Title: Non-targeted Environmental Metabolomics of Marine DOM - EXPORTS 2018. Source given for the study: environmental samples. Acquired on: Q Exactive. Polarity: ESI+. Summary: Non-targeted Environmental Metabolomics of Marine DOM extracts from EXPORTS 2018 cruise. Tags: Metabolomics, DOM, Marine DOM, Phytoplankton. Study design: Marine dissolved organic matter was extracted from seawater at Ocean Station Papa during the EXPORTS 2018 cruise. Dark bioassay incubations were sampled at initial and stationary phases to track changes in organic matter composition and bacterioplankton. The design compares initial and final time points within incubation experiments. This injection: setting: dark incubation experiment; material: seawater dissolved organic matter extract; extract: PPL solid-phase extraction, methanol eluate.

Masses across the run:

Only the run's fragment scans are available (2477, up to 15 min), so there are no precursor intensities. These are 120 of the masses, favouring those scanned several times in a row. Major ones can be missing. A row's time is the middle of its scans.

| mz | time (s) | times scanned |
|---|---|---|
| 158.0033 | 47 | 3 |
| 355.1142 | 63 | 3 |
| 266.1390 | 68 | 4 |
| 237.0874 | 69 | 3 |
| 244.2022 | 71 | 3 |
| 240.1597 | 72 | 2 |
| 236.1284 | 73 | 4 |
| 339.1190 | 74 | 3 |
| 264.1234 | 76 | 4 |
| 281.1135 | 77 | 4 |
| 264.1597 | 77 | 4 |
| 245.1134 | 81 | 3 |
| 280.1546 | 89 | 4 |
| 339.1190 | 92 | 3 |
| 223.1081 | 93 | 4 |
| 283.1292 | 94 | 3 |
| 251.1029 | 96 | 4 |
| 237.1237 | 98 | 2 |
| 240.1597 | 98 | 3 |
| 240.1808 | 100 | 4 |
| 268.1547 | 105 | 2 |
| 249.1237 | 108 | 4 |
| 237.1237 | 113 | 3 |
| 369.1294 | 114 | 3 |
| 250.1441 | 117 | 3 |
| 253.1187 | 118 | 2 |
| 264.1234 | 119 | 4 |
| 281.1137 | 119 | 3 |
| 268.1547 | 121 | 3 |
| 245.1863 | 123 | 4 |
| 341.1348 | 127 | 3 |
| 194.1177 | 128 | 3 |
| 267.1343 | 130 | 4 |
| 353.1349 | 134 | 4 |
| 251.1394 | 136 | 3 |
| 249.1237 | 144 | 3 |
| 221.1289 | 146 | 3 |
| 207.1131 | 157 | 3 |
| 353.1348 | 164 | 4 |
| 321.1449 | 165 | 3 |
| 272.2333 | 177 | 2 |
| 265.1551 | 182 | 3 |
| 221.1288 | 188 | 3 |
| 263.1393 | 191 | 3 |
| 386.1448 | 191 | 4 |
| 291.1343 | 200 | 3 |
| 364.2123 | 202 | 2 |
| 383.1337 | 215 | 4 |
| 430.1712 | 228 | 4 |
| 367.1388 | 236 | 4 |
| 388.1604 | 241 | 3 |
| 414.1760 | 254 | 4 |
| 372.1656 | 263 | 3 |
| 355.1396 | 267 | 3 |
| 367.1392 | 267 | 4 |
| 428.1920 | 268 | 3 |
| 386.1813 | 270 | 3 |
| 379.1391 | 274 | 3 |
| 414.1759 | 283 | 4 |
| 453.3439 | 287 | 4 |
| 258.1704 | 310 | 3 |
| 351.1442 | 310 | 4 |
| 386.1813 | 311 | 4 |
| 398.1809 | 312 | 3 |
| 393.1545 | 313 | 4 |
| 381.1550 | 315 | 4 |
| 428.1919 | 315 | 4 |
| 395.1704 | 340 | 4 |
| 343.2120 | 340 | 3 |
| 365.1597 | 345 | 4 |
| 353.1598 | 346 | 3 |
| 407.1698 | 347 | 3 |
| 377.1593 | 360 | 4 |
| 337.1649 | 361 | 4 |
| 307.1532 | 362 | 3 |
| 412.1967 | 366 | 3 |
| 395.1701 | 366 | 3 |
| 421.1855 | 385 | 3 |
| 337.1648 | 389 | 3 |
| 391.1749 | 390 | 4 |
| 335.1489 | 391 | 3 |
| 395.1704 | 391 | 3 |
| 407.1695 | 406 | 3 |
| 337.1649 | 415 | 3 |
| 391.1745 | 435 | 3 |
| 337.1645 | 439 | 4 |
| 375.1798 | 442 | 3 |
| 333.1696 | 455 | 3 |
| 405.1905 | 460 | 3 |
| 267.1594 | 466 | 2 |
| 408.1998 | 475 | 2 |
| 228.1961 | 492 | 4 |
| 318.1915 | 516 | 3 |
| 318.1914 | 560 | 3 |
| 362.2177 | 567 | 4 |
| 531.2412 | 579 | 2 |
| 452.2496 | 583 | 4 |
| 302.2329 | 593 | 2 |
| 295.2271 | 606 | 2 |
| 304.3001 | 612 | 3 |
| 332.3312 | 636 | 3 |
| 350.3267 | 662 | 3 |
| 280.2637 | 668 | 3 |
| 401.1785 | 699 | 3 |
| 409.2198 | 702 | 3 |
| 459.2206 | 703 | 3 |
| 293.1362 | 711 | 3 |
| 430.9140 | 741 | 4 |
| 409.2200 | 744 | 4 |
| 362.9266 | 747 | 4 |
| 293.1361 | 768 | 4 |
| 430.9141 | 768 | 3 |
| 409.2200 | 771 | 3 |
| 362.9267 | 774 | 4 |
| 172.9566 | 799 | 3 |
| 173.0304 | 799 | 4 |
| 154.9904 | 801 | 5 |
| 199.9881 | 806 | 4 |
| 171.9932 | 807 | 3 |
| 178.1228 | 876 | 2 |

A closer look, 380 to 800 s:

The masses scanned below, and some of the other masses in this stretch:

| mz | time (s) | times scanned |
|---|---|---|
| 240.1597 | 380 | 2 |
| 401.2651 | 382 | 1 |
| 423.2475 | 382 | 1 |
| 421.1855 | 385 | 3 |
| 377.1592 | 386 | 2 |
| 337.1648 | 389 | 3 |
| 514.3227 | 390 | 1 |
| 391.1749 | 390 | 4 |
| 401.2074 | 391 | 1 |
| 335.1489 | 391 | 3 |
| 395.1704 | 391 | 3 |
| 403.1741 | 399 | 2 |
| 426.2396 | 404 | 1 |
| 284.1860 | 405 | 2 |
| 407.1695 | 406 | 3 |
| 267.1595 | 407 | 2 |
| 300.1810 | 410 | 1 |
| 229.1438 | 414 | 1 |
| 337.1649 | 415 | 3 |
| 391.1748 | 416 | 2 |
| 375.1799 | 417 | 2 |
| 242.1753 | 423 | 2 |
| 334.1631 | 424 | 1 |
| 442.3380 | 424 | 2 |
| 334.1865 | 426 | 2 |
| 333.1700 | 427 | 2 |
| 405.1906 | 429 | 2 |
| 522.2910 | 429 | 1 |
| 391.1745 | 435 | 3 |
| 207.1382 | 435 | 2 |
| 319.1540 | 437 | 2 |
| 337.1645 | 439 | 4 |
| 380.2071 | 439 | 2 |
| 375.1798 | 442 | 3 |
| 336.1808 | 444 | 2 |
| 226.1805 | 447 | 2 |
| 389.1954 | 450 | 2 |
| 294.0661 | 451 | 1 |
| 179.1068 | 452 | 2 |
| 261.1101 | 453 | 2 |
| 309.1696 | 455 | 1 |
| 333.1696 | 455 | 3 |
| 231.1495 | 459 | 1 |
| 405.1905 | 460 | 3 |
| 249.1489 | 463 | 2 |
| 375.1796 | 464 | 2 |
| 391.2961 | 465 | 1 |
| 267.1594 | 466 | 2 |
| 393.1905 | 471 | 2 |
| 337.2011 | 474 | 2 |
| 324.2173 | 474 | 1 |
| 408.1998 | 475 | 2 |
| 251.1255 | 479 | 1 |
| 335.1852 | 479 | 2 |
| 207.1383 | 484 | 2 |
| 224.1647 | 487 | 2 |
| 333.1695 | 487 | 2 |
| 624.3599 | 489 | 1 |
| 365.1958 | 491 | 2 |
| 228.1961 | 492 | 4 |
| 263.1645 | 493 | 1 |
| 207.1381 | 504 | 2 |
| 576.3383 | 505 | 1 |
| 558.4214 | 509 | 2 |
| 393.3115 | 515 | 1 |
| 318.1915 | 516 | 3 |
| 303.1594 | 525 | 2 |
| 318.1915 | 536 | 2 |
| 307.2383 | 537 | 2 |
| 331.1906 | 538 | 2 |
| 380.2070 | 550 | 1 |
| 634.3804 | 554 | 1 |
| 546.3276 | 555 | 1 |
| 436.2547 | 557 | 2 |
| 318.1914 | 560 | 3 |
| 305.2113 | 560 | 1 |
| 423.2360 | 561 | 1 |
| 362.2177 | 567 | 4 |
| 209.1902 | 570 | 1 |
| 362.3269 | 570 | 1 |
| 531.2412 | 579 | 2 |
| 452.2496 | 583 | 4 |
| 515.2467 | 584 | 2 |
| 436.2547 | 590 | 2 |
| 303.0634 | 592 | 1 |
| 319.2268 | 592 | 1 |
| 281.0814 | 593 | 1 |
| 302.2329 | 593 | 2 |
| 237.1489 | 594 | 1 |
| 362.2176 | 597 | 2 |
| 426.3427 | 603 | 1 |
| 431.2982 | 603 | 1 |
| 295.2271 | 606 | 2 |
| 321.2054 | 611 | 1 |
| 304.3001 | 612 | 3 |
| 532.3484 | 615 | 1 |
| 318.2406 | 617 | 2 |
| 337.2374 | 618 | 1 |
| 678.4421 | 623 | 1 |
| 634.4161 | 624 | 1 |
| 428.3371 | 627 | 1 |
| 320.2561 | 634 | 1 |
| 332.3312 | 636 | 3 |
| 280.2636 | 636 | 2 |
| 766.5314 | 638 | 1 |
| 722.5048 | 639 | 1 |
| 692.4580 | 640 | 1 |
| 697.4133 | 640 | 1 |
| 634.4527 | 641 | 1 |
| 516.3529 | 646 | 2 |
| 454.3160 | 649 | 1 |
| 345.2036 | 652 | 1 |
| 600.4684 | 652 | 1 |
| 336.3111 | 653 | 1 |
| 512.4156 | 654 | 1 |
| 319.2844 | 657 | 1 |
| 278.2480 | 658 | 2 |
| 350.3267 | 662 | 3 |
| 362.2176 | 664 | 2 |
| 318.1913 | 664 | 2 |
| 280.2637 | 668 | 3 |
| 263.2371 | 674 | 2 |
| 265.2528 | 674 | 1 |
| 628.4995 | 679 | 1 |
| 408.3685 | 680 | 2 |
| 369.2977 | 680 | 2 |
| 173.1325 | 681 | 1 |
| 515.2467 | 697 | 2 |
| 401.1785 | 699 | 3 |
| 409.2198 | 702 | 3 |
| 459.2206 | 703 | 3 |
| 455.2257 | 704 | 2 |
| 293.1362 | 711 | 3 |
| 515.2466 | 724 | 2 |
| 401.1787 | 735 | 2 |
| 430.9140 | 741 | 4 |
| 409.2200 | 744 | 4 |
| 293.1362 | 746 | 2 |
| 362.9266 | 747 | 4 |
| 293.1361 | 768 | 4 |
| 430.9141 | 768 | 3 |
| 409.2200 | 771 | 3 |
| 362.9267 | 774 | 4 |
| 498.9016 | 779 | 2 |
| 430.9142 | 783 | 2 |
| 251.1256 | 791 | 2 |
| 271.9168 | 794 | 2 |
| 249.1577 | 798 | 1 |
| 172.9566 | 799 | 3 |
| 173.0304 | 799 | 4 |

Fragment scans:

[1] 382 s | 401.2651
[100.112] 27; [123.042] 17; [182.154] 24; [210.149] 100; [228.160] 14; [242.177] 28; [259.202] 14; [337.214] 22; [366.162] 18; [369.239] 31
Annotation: Likely formula C20H36N2O6 ([M+H]+, ion C20H37N2O6+). Class: Fatty Acyls.
Peaks:
100.112: C6H14N+
182.154: C11H20NO+
210.149: C12H20NO2+
228.160: C12H22NO3+
259.202: C13H27N2O3+
369.239: C19H33N2O5+

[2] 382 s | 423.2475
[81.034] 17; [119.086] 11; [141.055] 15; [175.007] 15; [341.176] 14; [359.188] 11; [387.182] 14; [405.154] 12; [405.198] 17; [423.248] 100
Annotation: Elutes with scan 1, and the two masses fit one molecule, C20H36N2O6, as [M+H]+ there and [M+Na]+ here. So this ion is probably C20H36N2NaO6+.
Peaks:
81.034: C5H5O+
119.086: C9H11+
141.055: C7H9O3+
423.248: C20H36N2NaO6+ (precursor)

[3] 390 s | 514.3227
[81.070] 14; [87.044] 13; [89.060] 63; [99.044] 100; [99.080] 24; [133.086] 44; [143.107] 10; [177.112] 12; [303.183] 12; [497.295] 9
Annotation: Likely formula C23H44O11 ([M+NH4]+, ion C23H48NO11+).
Peaks:
81.070: C6H9+
87.044: C4H7O2+
89.060: C4H9O2+
99.044: C5H7O2+
99.080: C6H11O+
133.086: C6H13O3+
143.107: C8H15O2+
177.112: C8H17O4+
497.295: C23H45O11+

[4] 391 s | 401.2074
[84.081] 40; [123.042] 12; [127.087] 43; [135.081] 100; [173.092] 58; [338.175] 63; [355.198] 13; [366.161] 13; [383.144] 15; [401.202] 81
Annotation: Tentative formulas, best first: C22H29N2O5+ 0.53. If right, neutral C22H28N2O5, [M+H]+. Assuming C22H29N2O5+: fragments: 338.175 C21H24NO3+, 173.092 C7H13N2O3+, 135.081 C9H11O+, 127.087 C6H11N2O+, 84.081 C5H10N+.

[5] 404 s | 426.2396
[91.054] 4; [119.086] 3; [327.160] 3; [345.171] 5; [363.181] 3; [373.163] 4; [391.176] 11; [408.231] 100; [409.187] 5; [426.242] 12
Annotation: Tentative formulas, best first: C22H37NO5P+ 0.79. If right, neutral C22H36NO5P, [M+H]+.

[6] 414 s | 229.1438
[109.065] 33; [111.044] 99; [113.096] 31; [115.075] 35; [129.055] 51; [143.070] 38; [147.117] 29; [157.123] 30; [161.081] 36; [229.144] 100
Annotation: Likely formula C12H20O4 ([M+H]+, ion C12H21O4+).
Peaks:
109.065: C7H9O+
111.044: C6H7O2+
113.096: C7H13O+
115.075: C6H11O2+
129.055: C6H9O3+
143.070: C7H11O3+
147.117: C11H15+
157.123: C9H17O2+
161.081: C7H13O4+
229.144: C12H21O4+ (precursor)

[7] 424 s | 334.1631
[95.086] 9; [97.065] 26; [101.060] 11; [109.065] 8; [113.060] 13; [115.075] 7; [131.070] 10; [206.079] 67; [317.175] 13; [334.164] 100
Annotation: The ion is C16H25NNaO5+. This ion alone may not settle the call.
Peaks:
95.086: C7H11+
97.065: C6H9O+
101.060: C5H9O2+
109.065: C7H9O+
113.060: C6H9O2+
115.075: C6H11O2+
131.070: C6H11O3+
206.079: C9H13NNaO3+
334.164: C16H25NNaO5+ (precursor)

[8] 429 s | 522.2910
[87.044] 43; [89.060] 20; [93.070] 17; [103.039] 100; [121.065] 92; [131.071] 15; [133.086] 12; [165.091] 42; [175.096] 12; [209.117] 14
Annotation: Likely formula C24H40O11 ([M+NH4]+, ion C24H44NO11+). Class: Phenol ethers.
Peaks:
87.044: C4H7O2+
89.060: C4H9O2+
93.070: C7H9+
103.039: C4H7O3+
121.065: C8H9O+
131.071: C6H11O3+
133.086: C6H13O3+
165.091: C10H13O2+
175.096: C8H15O4+
209.117: C12H17O3+
Structure candidates for C24H40O11 [M+NH4]+, most likely first:
27% O=C(O)COCCOCCOCCOCCOCCOCCOCCOCCOc1ccccc1
73% other

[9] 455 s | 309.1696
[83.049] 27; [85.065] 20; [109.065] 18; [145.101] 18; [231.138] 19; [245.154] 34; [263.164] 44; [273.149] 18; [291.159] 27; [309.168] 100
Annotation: The ion is C17H25O5+.
Peaks:
83.049: C5H7O+
85.065: C5H9O+
109.065: C7H9O+
145.101: C11H13+
231.138: C15H19O2+
245.154: C16H21O2+
263.164: C16H23O3+
273.149: C17H21O3+
291.159: C17H23O4+
309.168: C17H25O5+ (precursor)

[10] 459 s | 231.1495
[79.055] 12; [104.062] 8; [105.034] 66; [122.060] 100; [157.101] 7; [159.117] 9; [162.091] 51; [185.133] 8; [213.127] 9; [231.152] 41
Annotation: Likely formula C14H18N2O ([M+H]+, ion C14H19N2O+). Class: Benzene and substituted derivatives.
Peaks:
79.055: C6H7+
105.034: C7H5O+
122.060: C7H8NO+
157.101: C12H13+
159.117: C12H15+
162.091: C10H12NO+

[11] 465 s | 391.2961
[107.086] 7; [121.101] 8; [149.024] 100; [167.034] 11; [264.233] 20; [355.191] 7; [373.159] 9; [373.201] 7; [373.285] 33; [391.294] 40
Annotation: The ion is C23H39N2O3+.
Peaks:
107.086: C8H11+
121.101: C9H13+
149.024: C8H5O3+
264.233: C17H30NO+
373.285: C23H37N2O2+
391.294: C23H39N2O3+ (precursor)

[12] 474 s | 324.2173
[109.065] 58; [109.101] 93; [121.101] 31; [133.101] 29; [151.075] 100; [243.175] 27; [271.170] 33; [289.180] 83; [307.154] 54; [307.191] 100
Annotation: The ion is C18H30NO4+.
Peaks:
109.065: C7H9O+
109.101: C8H13+
121.101: C9H13+
133.101: C10H13+
151.075: C9H11O2+
243.175: C17H23O+
271.170: C18H23O2+
289.180: C18H25O3+
307.191: C18H27O4+

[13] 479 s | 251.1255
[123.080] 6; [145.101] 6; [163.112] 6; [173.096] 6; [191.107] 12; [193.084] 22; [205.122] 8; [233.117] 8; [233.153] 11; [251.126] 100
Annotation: Likely formula C12H20O4 ([M+Na]+, ion C12H20NaO4+).
Peaks:
145.101: C11H13+
163.112: C11H15O+
173.096: C12H13O+
191.107: C12H15O2+
193.084: C9H14NaO3+
251.126: C12H20NaO4+ (precursor)

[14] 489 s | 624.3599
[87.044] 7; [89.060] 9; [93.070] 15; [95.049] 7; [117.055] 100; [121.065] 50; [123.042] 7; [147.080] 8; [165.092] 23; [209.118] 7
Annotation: Likely formula C29H50O13 ([M+NH4]+, ion C29H54NO13+). Class: Phenol ethers.
Peaks:
87.044: C4H7O2+
89.060: C4H9O2+
93.070: C7H9+
95.049: C6H7O+
117.055: C5H9O3+
121.065: C8H9O+
147.080: C10H11O+
165.092: C10H13O2+
209.118: C12H17O3+
Structure candidates for C29H50O13 [M+NH4]+, most likely first:
47% COC(=O)COCCOCCOCCOCCOCCOCCOCCOCCOCCOCCOc1ccccc1
12% O=C(O)CCOCCOCCOCCOCCOCCOCCOCCOCCOCCOCCOc1ccccc1
41% other

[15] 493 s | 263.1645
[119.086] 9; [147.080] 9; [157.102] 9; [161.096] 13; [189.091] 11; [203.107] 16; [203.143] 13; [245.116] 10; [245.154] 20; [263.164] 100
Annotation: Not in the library, but it fragments like parthenolide (C=C1C(=O)OC2C1CCC(C)=CCCC1(C)OC21) offset by +14.0157 = +CH2. Likely C16H22O3, observed as [M+H]+. The formula is firmer than the structure.
Peaks:
119.086: C9H11+
147.080: C10H11O+
157.102: C12H13+
161.096: C11H13O+
189.091: C12H13O2+
203.107: C13H15O2+
203.143: C14H19O+
245.154: C16H21O2+
263.164: C16H23O3+ (precursor)

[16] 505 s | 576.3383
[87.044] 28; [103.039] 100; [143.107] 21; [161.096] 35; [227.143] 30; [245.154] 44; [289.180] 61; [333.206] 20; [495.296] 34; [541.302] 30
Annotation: Likely formula C28H46O11 ([M+NH4]+, ion C28H50NO11+). Class: Benzene and substituted derivatives.
Peaks:
87.044: C4H7O2+
103.039: C4H7O3+
143.107: C8H15O2+
161.096: C11H13O+
227.143: C16H19O+
245.154: C16H21O2+
289.180: C18H25O3+
495.296: C27H43O8+
541.302: C28H45O10+

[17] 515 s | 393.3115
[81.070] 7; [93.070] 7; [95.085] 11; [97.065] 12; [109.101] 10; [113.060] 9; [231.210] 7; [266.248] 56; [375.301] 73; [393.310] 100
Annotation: The ion is C23H41N2O3+.
Peaks:
81.070: C6H9+
93.070: C7H9+
95.085: C7H11+
97.065: C6H9O+
109.101: C8H13+
113.060: C6H9O2+
231.210: C17H27+
266.248: C17H32NO+
375.301: C23H39N2O2+
393.310: C23H41N2O3+ (precursor)

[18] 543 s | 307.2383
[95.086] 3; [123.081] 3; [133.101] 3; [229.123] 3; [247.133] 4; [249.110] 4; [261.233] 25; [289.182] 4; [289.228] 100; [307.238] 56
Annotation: Likely formula C18H30N2O2 ([M+H]+, ion C18H31N2O2+).
Peaks:
261.233: C17H29N2+
289.228: C18H29N2O+
307.238: C18H31N2O2+ (precursor)

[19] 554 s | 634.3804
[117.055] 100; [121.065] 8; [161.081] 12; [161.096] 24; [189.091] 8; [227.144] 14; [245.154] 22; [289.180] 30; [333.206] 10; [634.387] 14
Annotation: Likely formula C31H52O12 ([M+NH4]+, ion C31H56NO12+).
Peaks:
117.055: C5H9O3+
121.065: C8H9O+
161.081: C7H13O4+
161.096: C11H13O+
189.091: C12H13O2+
227.144: C16H19O+
245.154: C16H21O2+
289.180: C18H25O3+
333.206: C20H29O4+
634.387: C31H56NO12+ (precursor)

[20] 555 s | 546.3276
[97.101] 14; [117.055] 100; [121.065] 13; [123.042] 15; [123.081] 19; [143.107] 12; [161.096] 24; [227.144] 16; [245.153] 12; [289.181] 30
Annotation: Likely formula C27H44O10 ([M+NH4]+, ion C27H48NO10+). This scan alone may not settle the call.
Peaks:
97.101: C7H13+
117.055: C5H9O3+
121.065: C8H9O+
143.107: C8H15O2+
161.096: C11H13O+
227.144: C16H19O+
245.153: C16H21O2+
289.181: C18H25O3+

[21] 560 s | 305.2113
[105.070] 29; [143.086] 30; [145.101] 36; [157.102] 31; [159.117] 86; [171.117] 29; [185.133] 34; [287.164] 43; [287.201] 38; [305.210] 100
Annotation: The ion is C19H29O3+.
Peaks:
105.070: C8H9+
143.086: C11H11+
145.101: C11H13+
157.102: C12H13+
159.117: C12H15+
171.117: C13H15+
185.133: C14H17+
287.201: C19H27O2+
305.210: C19H29O3+ (precursor)

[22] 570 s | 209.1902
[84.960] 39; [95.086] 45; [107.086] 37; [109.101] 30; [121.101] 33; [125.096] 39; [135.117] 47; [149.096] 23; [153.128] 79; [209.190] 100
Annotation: The ion is C14H25O+.
Peaks:
95.086: C7H11+
107.086: C8H11+
109.101: C8H13+
121.101: C9H13+
125.096: C8H13O+
135.117: C10H15+
153.128: C10H17O+
209.190: C14H25O+ (precursor)

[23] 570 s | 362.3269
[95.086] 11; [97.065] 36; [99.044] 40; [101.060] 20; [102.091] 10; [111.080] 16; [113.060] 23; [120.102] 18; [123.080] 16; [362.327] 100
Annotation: Likely formula C20H44NO4 ([M]+, ion C20H44NO4+).
Peaks:
95.086: C7H11+
97.065: C6H9O+
99.044: C5H7O2+
101.060: C5H9O2+
102.091: C5H12NO+
111.080: C7H11O+
113.060: C6H9O2+
120.102: C5H14NO2+
362.327: C20H44NO4+ (precursor)

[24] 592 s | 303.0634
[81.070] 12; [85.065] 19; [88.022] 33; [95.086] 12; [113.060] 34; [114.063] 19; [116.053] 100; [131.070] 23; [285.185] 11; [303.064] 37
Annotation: Likely formula C10H20N2OS3 ([M+Na]+, ion C10H20N2NaOS3+). This ion alone may not settle the call.
Peaks:
81.070: C6H9+
85.065: C5H9O+
88.022: C3H6NS+
95.086: C7H11+
116.053: C5H10NS+
303.064: C10H20N2NaOS3+ (precursor)

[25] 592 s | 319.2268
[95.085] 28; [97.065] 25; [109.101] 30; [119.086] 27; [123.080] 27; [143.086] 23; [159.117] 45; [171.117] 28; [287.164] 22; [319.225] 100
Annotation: The ion is C20H31O3+.
Peaks:
95.085: C7H11+
97.065: C6H9O+
109.101: C8H13+
119.086: C9H11+
143.086: C11H11+
159.117: C12H15+
171.117: C13H15+
319.225: C20H31O3+ (precursor)

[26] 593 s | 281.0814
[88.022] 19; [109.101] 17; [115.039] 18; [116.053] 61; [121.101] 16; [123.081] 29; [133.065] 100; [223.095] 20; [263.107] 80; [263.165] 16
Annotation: Appears at about the same time as scan 24, and the two masses fit one molecule, C10H20N2OS3, as [M+Na]+ there and [M+H]+ here. So this ion is probably C10H21N2OS3+.
Peaks:
88.022: C3H6NS+
109.101: C8H13+
116.053: C5H10NS+
121.101: C9H13+
133.065: C9H9O+
Structure candidates for C10H20N2OS3 [M+H]+, most likely first:
22% S-(diethylcarbamothioylsulfanyl) N,N-diethylcarbamothioate, CCN(CC)C(=O)SSC(=S)N(CC)CC
78% other

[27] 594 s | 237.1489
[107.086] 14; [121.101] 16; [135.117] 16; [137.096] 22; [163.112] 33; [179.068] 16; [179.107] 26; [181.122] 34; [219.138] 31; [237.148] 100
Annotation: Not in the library, but it fragments like Walleminone (C=C1CC(O)C(O)C(C)C(=O)CC2C1CC2(C)C) offset by -16.0313 = -CH4. Ion C14H21O3+, neutral C14H20O3. The scaffold is a hypothesis.
Peaks:
107.086: C8H11+
121.101: C9H13+
135.117: C10H15+
137.096: C9H13O+
163.112: C11H15O+
179.107: C11H15O2+
181.122: C11H17O2+
219.138: C14H19O2+
237.148: C14H21O3+ (precursor)

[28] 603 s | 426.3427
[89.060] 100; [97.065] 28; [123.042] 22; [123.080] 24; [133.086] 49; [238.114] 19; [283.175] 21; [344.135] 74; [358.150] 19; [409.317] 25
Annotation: Precursor loses NH3 to 409.317. Small ions: 133.086 C6H13O3+, 97.065 C6H9O+, 89.060 C4H9O2+. Often a marker: 133.086 (polyethylene glycol unit), 89.060 (polyethylene glycol unit); isomers are possible.

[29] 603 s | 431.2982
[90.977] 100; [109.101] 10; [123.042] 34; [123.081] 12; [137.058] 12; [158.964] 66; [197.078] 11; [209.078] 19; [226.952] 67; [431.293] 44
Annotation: Small ions: 109.101 C8H13+.

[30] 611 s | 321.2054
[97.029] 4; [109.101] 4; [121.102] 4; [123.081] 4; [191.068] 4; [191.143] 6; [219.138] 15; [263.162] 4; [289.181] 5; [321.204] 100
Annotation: The ion is C19H29O4+.
Peaks:
97.029: C5H5O2+
109.101: C8H13+
121.102: C9H13+
191.143: C13H19O+
219.138: C14H19O2+
289.181: C18H25O3+
321.204: C19H29O4+ (precursor)

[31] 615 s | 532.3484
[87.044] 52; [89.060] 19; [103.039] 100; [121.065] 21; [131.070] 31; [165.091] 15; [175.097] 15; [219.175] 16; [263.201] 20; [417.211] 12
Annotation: Likely formula C27H46O9 ([M+NH4]+, ion C27H50NO9+).
Peaks:
87.044: C4H7O2+
89.060: C4H9O2+
103.039: C4H7O3+
121.065: C8H9O+
131.070: C6H11O3+
165.091: C10H13O2+
175.097: C8H15O4+
219.175: C15H23O+
263.201: C17H27O2+

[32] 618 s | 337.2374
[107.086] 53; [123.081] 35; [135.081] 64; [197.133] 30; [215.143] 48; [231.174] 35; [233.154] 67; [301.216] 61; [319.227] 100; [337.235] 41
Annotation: The ion is C20H33O4+.
Peaks:
107.086: C8H11+
135.081: C9H11O+
231.174: C16H23O+
233.154: C15H21O2+
301.216: C20H29O2+
319.227: C20H31O3+
337.235: C20H33O4+ (precursor)

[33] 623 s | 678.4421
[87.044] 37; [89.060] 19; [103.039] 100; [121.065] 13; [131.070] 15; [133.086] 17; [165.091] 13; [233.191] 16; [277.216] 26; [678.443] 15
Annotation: Likely formula C34H60O12 ([M+NH4]+, ion C34H64NO12+).
Peaks:
87.044: C4H7O2+
89.060: C4H9O2+
103.039: C4H7O3+
121.065: C8H9O+
131.070: C6H11O3+
133.086: C6H13O3+
165.091: C10H13O2+
233.191: C16H25O+
277.216: C18H29O2+
678.443: C34H64NO12+ (precursor)
Structure candidates for C34H60O12 [M+NH4]+, most likely first:
13% CC(C)(C)CC(C)(C)c1ccc(OCCOCCOCCOCCOCCOCCOCCOCCOCCOCC(=O)O)cc1 (in silico)
9% CCCCCCCCc1ccc(OCCOCCOCCOCCOCCOCCOCCOCCOCCOCC(=O)O)cc1
78% other

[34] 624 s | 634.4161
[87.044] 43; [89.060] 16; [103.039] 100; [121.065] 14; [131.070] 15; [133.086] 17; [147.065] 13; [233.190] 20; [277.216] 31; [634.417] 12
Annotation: Likely formula C32H56O11 ([M+NH4]+, ion C32H60NO11+). Class: Benzene and substituted derivatives.
Peaks:
87.044: C4H7O2+
89.060: C4H9O2+
103.039: C4H7O3+
121.065: C8H9O+
131.070: C6H11O3+
133.086: C6H13O3+
147.065: C6H11O4+
233.190: C16H25O+
277.216: C18H29O2+
634.417: C32H60NO11+ (precursor)
Structure candidates for C32H56O11 [M+NH4]+, most likely first:
9% CC(C)(C)CC(C)(C)c1ccc(OCCOCCOCCOCCOCCOCCOCCOCCOCC(=O)O)cc1 (in silico)
6% CCCCCCCCc1ccccc1OCCOCCOCCOCCOCCOCCOCCOCCOCC(=O)O
3% CCCCCCCCc1ccc(OCCOCCOCCOCCOCCOCCOCCOCCOCC(=O)O)cc1
82% other

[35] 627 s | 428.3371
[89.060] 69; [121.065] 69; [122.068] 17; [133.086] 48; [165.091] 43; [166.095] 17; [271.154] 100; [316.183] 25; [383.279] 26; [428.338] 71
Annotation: Likely formula C24H42O5 ([M+NH4]+, ion C24H46NO5+).
Peaks:
121.065: C8H9O+
165.091: C10H13O2+
271.154: C14H23O5+
383.279: C22H39O5+
428.338: C24H46NO5+ (precursor)

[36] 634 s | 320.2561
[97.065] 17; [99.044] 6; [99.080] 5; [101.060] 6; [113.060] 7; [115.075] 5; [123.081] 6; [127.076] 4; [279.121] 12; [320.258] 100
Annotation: The ion is C18H35NNaO2+. Class: Fatty Acyls. This ion alone may not settle the call.
Peaks:
97.065: C6H9O+
99.044: C5H7O2+
99.080: C6H11O+
101.060: C5H9O2+
113.060: C6H9O2+
115.075: C6H11O2+
127.076: C7H11O2+
320.258: C18H35NNaO2+ (precursor)

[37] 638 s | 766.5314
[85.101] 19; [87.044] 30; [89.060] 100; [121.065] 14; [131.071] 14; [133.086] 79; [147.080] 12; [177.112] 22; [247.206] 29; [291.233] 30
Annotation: Tentatively CCCCCCCCCc1ccc(OCCOCCOCCOCCOCCOCCOCCOCCOCCOCCOCCOCCO)cc1 or a related isomer (C39H72O13, [M+NH4]+).
Peaks:
85.101: C6H13+
87.044: C4H7O2+
89.060: C4H9O2+
121.065: C8H9O+
131.071: C6H11O3+
133.086: C6H13O3+
147.080: C10H11O+
177.112: C8H17O4+
247.206: C17H27O+
291.233: C19H31O2+
Structure candidates for C39H72O13 [M+NH4]+, most likely first:
33% CCCCCCCCCc1ccc(OCCOCCOCCOCCOCCOCCOCCOCCOCCOCCOCCOCCO)cc1
4% CCCCCCC(C)(C)c1ccc(OCCOCCOCCOCCOCCOCCOCCOCCOCCOCCOCCOCCO)cc1
63% other

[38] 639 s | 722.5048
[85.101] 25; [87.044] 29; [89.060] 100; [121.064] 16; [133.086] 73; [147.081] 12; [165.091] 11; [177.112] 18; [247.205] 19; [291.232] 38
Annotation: Tentatively CCCCCCCCCc1ccc(OCCOCCOCCOCCOCCOCCOCCOCCOCCOCCOCCO)cc1 or a related isomer (C37H68O12, [M+NH4]+). Class: Phenol ethers.
Peaks:
85.101: C6H13+
87.044: C4H7O2+
89.060: C4H9O2+
121.064: C8H9O+
133.086: C6H13O3+
147.081: C10H11O+
165.091: C10H13O2+
177.112: C8H17O4+
247.205: C17H27O+
291.232: C19H31O2+
Structure candidates for C37H68O12 [M+NH4]+, most likely first:
37% CCCCCCCCCc1ccc(OCCOCCOCCOCCOCCOCCOCCOCCOCCOCCOCCO)cc1
11% CCCCCCC(C)(C)c1ccc(OCCOCCOCCOCCOCCOCCOCCOCCOCCOCCOCCO)cc1
6% CCC(C)CCC(CC)c1ccc(OCCOCCOCCOCCOCCOCCOCCOCCOCCOCCOCCO)cc1
46% other

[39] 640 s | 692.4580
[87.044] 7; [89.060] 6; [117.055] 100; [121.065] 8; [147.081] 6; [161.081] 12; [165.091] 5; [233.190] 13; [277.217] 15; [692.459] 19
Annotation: Likely formula C35H62O12 ([M+NH4]+, ion C35H66NO12+). Class: Benzene and substituted derivatives.
Peaks:
87.044: C4H7O2+
89.060: C4H9O2+
117.055: C5H9O3+
121.065: C8H9O+
147.081: C10H11O+
161.081: C7H13O4+
165.091: C10H13O2+
233.190: C16H25O+
277.217: C18H29O2+
692.459: C35H66NO12+ (precursor)
Structure candidates for C35H62O12 [M+NH4]+, most likely first:
20% COC(=O)COCCOCCOCCOCCOCCOCCOCCOCCOCCOc1ccc(C(C)(C)CC(C)(C)C)cc1 (in silico)
6% CCCCCCCCc1ccc(OCCOCCOCCOCCOCCOCCOCCOCCOCCOCC(=O)OC)cc1
74% other

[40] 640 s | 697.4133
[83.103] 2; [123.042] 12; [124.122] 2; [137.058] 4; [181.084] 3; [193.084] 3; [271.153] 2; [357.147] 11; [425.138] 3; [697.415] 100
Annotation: Comes out with scan 39, and together they fit one molecule, C35H62O12, as [M+NH4]+ there and [M+Na]+ here. So this ion is probably C35H62NaO12+.
Peaks:
123.042: C5H8NaO2+
137.058: C6H10NaO2+
181.084: C8H14NaO3+
193.084: C9H14NaO3+
271.153: C14H23O5+
697.415: C35H62NaO12+ (precursor)

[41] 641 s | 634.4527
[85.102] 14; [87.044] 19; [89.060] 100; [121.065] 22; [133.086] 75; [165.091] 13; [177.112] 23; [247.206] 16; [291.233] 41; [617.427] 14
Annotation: Formula C33H60O10, ion [M+NH4]+. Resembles Nonoxynol-9 (CCCCCCCCCc1ccc(OCCOCCOCCOCCOCCOCCOCCOCCOCCO)cc1) but not peak for peak; possibly an isomer. Compound class: Phenol ethers.
Peaks:
85.102: C6H13+
87.044: C4H7O2+
89.060: C4H9O2+
121.065: C8H9O+
133.086: C6H13O3+
165.091: C10H13O2+
177.112: C8H17O4+
247.206: C17H27O+
291.233: C19H31O2+
617.427: C33H61O10+

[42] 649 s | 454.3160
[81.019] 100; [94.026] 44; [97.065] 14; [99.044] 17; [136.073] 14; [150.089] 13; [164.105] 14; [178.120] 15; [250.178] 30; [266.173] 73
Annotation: Best ion formula, uncertain: C25H44NO6+. This ion alone may not settle the call.
Peaks:
97.065: C6H9O+
99.044: C5H7O2+

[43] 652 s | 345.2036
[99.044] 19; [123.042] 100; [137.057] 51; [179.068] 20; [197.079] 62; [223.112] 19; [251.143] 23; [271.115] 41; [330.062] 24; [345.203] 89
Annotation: Best ion formula, uncertain: C19H30NaO4+. This ion alone may not settle the call.
Peaks:
99.044: C5H7O2+
123.042: C5H8NaO2+
137.057: C6H10NaO2+
179.068: C8H12NaO3+
197.079: C8H14NaO4+
345.203: C19H30NaO4+ (precursor)

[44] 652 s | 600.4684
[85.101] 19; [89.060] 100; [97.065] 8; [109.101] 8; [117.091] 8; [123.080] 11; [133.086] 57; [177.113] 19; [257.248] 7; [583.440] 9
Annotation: Level 3: C30H62O10 | [M+NH4]+ | Polidocanol or isomer | CCCCCCCCCCCCOCCOCCOCCOCCOCCOCCOCCOCCOCCO Branching and double-bond position are not determined by this spectrum. (Organooxygen compounds).
Peaks:
85.101: C6H13+
89.060: C4H9O2+
117.091: C6H13O2+
133.086: C6H13O3+
177.113: C8H17O4+
257.248: C16H33O2+

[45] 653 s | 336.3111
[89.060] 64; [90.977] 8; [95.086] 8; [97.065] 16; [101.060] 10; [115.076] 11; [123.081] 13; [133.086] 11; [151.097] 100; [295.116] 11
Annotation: [M+NH4]+ of C18H38O4; probably Triethylene Glycol Monododecyl Ether, CCCCCCCCCCCCOCCOCCOCCO or a near isomer. Class: Organooxygen compounds.
Peaks:
95.086: C7H11+
97.065: C6H9O+
101.060: C5H9O2+
115.076: C6H11O2+
151.097: C6H15O4+

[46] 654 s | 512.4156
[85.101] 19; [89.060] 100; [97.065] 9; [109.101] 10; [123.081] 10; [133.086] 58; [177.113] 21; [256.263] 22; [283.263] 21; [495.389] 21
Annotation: The ion is C26H58NO8+. Class: Organooxygen compounds.
Peaks:
85.101: C6H13+
89.060: C4H9O2+
97.065: C6H9O+
109.101: C8H13+
133.086: C6H13O3+
177.113: C8H17O4+
256.263: C16H34NO+
495.389: C26H55O8+

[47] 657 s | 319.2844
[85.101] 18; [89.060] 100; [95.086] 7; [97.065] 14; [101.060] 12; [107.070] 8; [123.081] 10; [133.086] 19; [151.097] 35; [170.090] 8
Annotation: Appears at about the same time as scan 45, and the two masses fit one molecule, C18H38O4, as [M+NH4]+ there and [M+H]+ here. The ion is then C18H39O4+.
Peaks:
85.101: C6H13+
95.086: C7H11+
97.065: C6H9O+
101.060: C5H9O2+
107.070: C4H11O3+
151.097: C6H15O4+

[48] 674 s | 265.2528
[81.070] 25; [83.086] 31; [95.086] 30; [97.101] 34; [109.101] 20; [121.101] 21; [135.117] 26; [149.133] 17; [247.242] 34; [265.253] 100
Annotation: The ion is C18H33O+. Class: Fatty Acyls.
Peaks:
81.070: C6H9+
83.086: C6H11+
95.086: C7H11+
97.101: C7H13+
109.101: C8H13+
121.101: C9H13+
135.117: C10H15+
149.133: C11H17+
247.242: C18H31+
265.253: C18H33O+ (precursor)

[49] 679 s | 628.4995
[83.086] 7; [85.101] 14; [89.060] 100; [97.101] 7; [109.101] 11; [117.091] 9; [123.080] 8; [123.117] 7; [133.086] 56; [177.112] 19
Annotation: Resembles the [M+NH4]+ spectrum of Polidocanol (CCCCCCCCCCCCOCCOCCOCCOCCOCCOCCOCCOCCOCCO, m/z 600.4681); the precursor differs by +C2H4. Ion C32H70NO10+, neutral C32H66O10. Treat the relationship as a lead only.
Peaks:
83.086: C6H11+
85.101: C6H13+
89.060: C4H9O2+
97.101: C7H13+
117.091: C6H13O2+
133.086: C6H13O3+
177.112: C8H17O4+

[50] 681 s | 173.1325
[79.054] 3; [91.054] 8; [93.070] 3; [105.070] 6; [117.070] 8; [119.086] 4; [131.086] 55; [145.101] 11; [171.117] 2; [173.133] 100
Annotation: The ion is C13H17+.
Peaks:
79.054: C6H7+
91.054: C7H7+
93.070: C7H9+
105.070: C8H9+
117.070: C9H9+
119.086: C9H11+
131.086: C10H11+
145.101: C11H13+
173.133: C13H17+ (precursor)

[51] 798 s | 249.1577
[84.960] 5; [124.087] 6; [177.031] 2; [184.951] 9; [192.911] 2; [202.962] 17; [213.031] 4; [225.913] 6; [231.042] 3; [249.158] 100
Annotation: The ion is C12H22N2NaO2+. This ion alone may not settle the call.

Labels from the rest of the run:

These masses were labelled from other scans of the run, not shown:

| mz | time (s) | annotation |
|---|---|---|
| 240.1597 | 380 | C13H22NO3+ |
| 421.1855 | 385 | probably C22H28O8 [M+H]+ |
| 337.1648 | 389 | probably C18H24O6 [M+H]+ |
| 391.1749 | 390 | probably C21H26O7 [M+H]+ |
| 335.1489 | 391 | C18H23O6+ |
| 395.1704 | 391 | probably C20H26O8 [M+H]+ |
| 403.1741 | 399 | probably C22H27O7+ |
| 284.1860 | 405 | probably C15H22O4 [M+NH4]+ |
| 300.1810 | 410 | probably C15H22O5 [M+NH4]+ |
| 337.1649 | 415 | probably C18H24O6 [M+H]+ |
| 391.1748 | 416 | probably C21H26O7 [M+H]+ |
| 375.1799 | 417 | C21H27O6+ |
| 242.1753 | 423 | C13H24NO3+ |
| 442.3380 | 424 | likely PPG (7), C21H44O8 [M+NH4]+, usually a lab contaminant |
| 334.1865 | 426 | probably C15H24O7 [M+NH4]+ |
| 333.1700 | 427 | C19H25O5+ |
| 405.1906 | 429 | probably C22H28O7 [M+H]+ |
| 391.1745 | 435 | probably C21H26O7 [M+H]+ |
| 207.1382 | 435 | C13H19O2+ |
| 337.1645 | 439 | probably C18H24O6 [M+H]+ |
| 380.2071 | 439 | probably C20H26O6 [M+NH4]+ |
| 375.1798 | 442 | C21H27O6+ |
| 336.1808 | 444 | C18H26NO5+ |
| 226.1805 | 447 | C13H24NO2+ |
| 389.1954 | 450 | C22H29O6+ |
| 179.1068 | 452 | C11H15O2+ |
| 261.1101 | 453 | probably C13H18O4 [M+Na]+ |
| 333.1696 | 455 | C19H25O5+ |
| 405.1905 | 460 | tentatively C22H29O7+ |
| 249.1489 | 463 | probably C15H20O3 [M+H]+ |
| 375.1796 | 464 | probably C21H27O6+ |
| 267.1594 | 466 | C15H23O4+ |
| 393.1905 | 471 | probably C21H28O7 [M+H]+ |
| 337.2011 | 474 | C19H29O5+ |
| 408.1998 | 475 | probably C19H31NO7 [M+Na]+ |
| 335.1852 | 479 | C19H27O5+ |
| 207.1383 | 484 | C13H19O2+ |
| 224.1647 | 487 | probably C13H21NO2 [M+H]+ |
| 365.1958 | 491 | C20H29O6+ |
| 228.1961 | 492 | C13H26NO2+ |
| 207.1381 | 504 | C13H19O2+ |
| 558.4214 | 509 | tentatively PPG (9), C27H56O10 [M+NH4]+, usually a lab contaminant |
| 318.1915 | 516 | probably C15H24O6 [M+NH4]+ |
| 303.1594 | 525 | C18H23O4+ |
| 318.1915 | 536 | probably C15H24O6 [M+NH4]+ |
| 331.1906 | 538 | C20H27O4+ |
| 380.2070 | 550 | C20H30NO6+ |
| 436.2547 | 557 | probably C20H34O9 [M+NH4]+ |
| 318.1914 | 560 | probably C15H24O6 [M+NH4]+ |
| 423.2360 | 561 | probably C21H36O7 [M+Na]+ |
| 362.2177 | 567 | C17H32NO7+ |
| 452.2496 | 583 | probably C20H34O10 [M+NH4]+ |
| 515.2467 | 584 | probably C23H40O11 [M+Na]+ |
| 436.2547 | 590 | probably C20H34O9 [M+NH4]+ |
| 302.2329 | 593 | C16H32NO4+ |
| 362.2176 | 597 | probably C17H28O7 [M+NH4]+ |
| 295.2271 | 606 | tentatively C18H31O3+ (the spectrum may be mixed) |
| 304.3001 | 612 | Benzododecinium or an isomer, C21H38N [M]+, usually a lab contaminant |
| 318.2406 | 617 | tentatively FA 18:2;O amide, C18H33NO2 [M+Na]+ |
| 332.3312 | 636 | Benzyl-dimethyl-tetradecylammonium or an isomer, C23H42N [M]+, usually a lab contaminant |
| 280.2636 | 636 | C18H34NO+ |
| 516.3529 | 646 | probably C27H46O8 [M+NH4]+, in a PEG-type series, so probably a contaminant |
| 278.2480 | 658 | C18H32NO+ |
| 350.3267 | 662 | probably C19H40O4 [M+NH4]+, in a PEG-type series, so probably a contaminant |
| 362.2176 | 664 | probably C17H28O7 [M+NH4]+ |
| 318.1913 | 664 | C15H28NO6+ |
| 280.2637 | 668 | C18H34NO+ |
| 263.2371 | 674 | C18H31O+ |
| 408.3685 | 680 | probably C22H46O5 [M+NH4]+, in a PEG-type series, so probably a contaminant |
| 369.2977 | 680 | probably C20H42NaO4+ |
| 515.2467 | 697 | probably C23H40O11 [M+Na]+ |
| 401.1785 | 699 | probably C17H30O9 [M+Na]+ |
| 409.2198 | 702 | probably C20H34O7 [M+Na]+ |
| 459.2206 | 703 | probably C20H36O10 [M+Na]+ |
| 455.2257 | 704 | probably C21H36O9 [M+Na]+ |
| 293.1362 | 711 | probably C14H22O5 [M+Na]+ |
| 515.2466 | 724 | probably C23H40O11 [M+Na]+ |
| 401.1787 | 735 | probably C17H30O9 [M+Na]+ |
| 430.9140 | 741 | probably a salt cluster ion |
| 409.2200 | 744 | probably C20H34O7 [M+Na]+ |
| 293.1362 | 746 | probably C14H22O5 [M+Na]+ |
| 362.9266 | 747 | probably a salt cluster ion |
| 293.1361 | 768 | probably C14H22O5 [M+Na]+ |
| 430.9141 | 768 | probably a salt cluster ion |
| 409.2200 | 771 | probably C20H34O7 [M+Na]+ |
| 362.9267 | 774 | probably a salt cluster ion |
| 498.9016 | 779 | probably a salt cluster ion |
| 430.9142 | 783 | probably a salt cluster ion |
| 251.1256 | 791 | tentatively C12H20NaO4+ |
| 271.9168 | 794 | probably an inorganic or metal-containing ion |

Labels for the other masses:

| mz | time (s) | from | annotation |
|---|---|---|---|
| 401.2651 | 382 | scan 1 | probably C20H36N2O6 [M+H]+ |
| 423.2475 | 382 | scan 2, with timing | probably [M+Na]+ of the molecule that gives 401.2651 (C20H36N2O6) |
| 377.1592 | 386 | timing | probably [M+H-H2O]+ of the molecule that gives 395.1704 (C20H26O8) |
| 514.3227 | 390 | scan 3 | probably C23H44O11 [M+NH4]+ |
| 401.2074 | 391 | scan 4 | no label |
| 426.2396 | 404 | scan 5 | no label |
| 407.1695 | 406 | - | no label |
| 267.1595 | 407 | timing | probably [M+H]+ of the molecule that gives 284.1860 (C15H22O4) |
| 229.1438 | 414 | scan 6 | probably C12H20O4 [M+H]+ |
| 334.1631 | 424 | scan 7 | probably C16H25NNaO5+ |
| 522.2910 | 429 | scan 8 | probably C24H40O11 [M+NH4]+, in a PEG-type series, so probably a contaminant |
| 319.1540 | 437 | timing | probably [M+H-H2O]+ of the molecule that gives 337.1645 (C18H24O6) |
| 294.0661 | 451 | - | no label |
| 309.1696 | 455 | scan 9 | C17H25O5+ |
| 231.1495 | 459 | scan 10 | probably C14H18N2O [M+H]+ |
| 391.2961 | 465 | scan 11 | C23H39N2O3+ |
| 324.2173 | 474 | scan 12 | C18H30NO4+ |
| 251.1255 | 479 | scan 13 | probably C12H20O4 [M+Na]+ |
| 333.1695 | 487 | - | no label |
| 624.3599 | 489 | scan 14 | probably C29H50O13 [M+NH4]+ |
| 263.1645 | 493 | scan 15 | probably C16H22O3 [M+H]+ |
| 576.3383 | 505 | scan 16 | probably C28H46O11 [M+NH4]+ |
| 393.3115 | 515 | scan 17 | C23H41N2O3+ |
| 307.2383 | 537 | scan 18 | probably C18H30N2O2 [M+H]+ |
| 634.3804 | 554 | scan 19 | probably C31H52O12 [M+NH4]+ |
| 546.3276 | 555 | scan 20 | probably C27H44O10 [M+NH4]+ |
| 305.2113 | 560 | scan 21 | C19H29O3+ |
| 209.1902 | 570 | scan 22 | C14H25O+ |
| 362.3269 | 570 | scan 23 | probably C20H44NO4 [M]+ |
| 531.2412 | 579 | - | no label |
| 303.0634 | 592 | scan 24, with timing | probably [M+Na]+ of the molecule that gives 281.0814 (C10H20N2OS3) |
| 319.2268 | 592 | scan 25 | C20H31O3+ |
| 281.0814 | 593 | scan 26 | probably C10H20N2OS3 [M+H]+ |
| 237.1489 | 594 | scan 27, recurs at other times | C14H21O3+ (perhaps background, or a peak's tail) |
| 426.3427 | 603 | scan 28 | no label |
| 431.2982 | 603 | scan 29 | no label |
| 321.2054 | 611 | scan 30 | C19H29O4+ |
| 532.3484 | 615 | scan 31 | probably C27H46O9 [M+NH4]+ |
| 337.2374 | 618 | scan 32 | C20H33O4+ |
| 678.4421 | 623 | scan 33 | probably C34H60O12 [M+NH4]+, in a PEG-type series, so probably a contaminant |
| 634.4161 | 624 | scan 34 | probably C32H56O11 [M+NH4]+, in a PEG-type series, so probably a contaminant |
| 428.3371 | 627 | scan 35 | probably C24H42O5 [M+NH4]+ |
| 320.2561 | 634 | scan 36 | probably C18H35NNaO2+ |
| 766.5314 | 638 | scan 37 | tentatively CCCCCCCCCc1ccc(OCCOCCOCCOCCOCCOCCOCCOCCOCCOCCOCCOCCO)cc1 or an isomer, C39H72O13 [M+NH4]+, usually a lab contaminant |
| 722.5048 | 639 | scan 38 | tentatively CCCCCCCCCc1ccc(OCCOCCOCCOCCOCCOCCOCCOCCOCCOCCOCCO)cc1 or an isomer, C37H68O12 [M+NH4]+, usually a lab contaminant |
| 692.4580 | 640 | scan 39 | probably C35H62O12 [M+NH4]+, in a PEG-type series, so probably a contaminant |
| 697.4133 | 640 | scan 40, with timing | probably [M+Na]+ of the molecule that gives 692.4580 (C35H62O12), in a PEG-type series, so probably a contaminant |
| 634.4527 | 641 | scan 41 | tentatively Nonoxynol-9 or an isomer, C33H60O10 [M+NH4]+, usually a lab contaminant |
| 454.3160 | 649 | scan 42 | tentatively C25H44NO6+ |
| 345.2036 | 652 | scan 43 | tentatively C19H30NaO4+ |
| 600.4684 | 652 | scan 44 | tentatively Polidocanol or an isomer, C30H62O10 [M+NH4]+, usually a lab contaminant |
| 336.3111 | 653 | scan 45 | likely Triethylene Glycol Monododecyl Ether or an isomer, C18H38O4 [M+NH4]+, usually a lab contaminant |
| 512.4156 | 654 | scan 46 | C26H58NO8+, in a PEG-type series, so probably a contaminant |
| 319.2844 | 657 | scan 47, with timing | probably [M+H]+ of the molecule that gives 336.3111 (likely Triethylene Glycol Monododecyl Ether or an isomer), usually a lab contaminant |
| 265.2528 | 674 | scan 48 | C18H33O+ |
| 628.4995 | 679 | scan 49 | probably C32H66O10 [M+NH4]+ |
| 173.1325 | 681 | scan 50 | C13H17+ |
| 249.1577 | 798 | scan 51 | probably C12H22N2NaO2+ |
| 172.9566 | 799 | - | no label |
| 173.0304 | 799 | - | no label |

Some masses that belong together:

- At 382 s, 2 masses probably come from one molecule, C20H36N2O6: 401.2651 [M+H]+ and 423.2475 [M+Na]+.
- At 391 s, 2 masses probably come from one molecule, C20H26O8: 395.1704 [M+H]+ and 377.1592 [M+H-H2O]+.
- At 405 s, 2 masses probably come from one molecule, C15H22O4: 284.1860 [M+NH4]+ and 267.1595 [M+H]+.
- At 439 s, 2 masses probably come from one molecule, C18H24O6: 337.1645 [M+H]+ and 319.1540 [M+H-H2O]+.
- At 593 s, 2 masses probably come from one molecule, C10H20N2OS3: 281.0814 [M+H]+ and 303.0634 [M+Na]+.
- At 640 s, 2 masses probably come from one molecule, C35H62O12, in a PEG-type series, so probably a contaminant: 692.4580 [M+NH4]+ and 697.4133 [M+Na]+.
- At 653 s, 2 masses probably come from one molecule, likely Triethylene Glycol Monododecyl Ether or an isomer (C18H38O4), usually a lab contaminant: 336.3111 [M+NH4]+ and 319.2844 [M+H]+.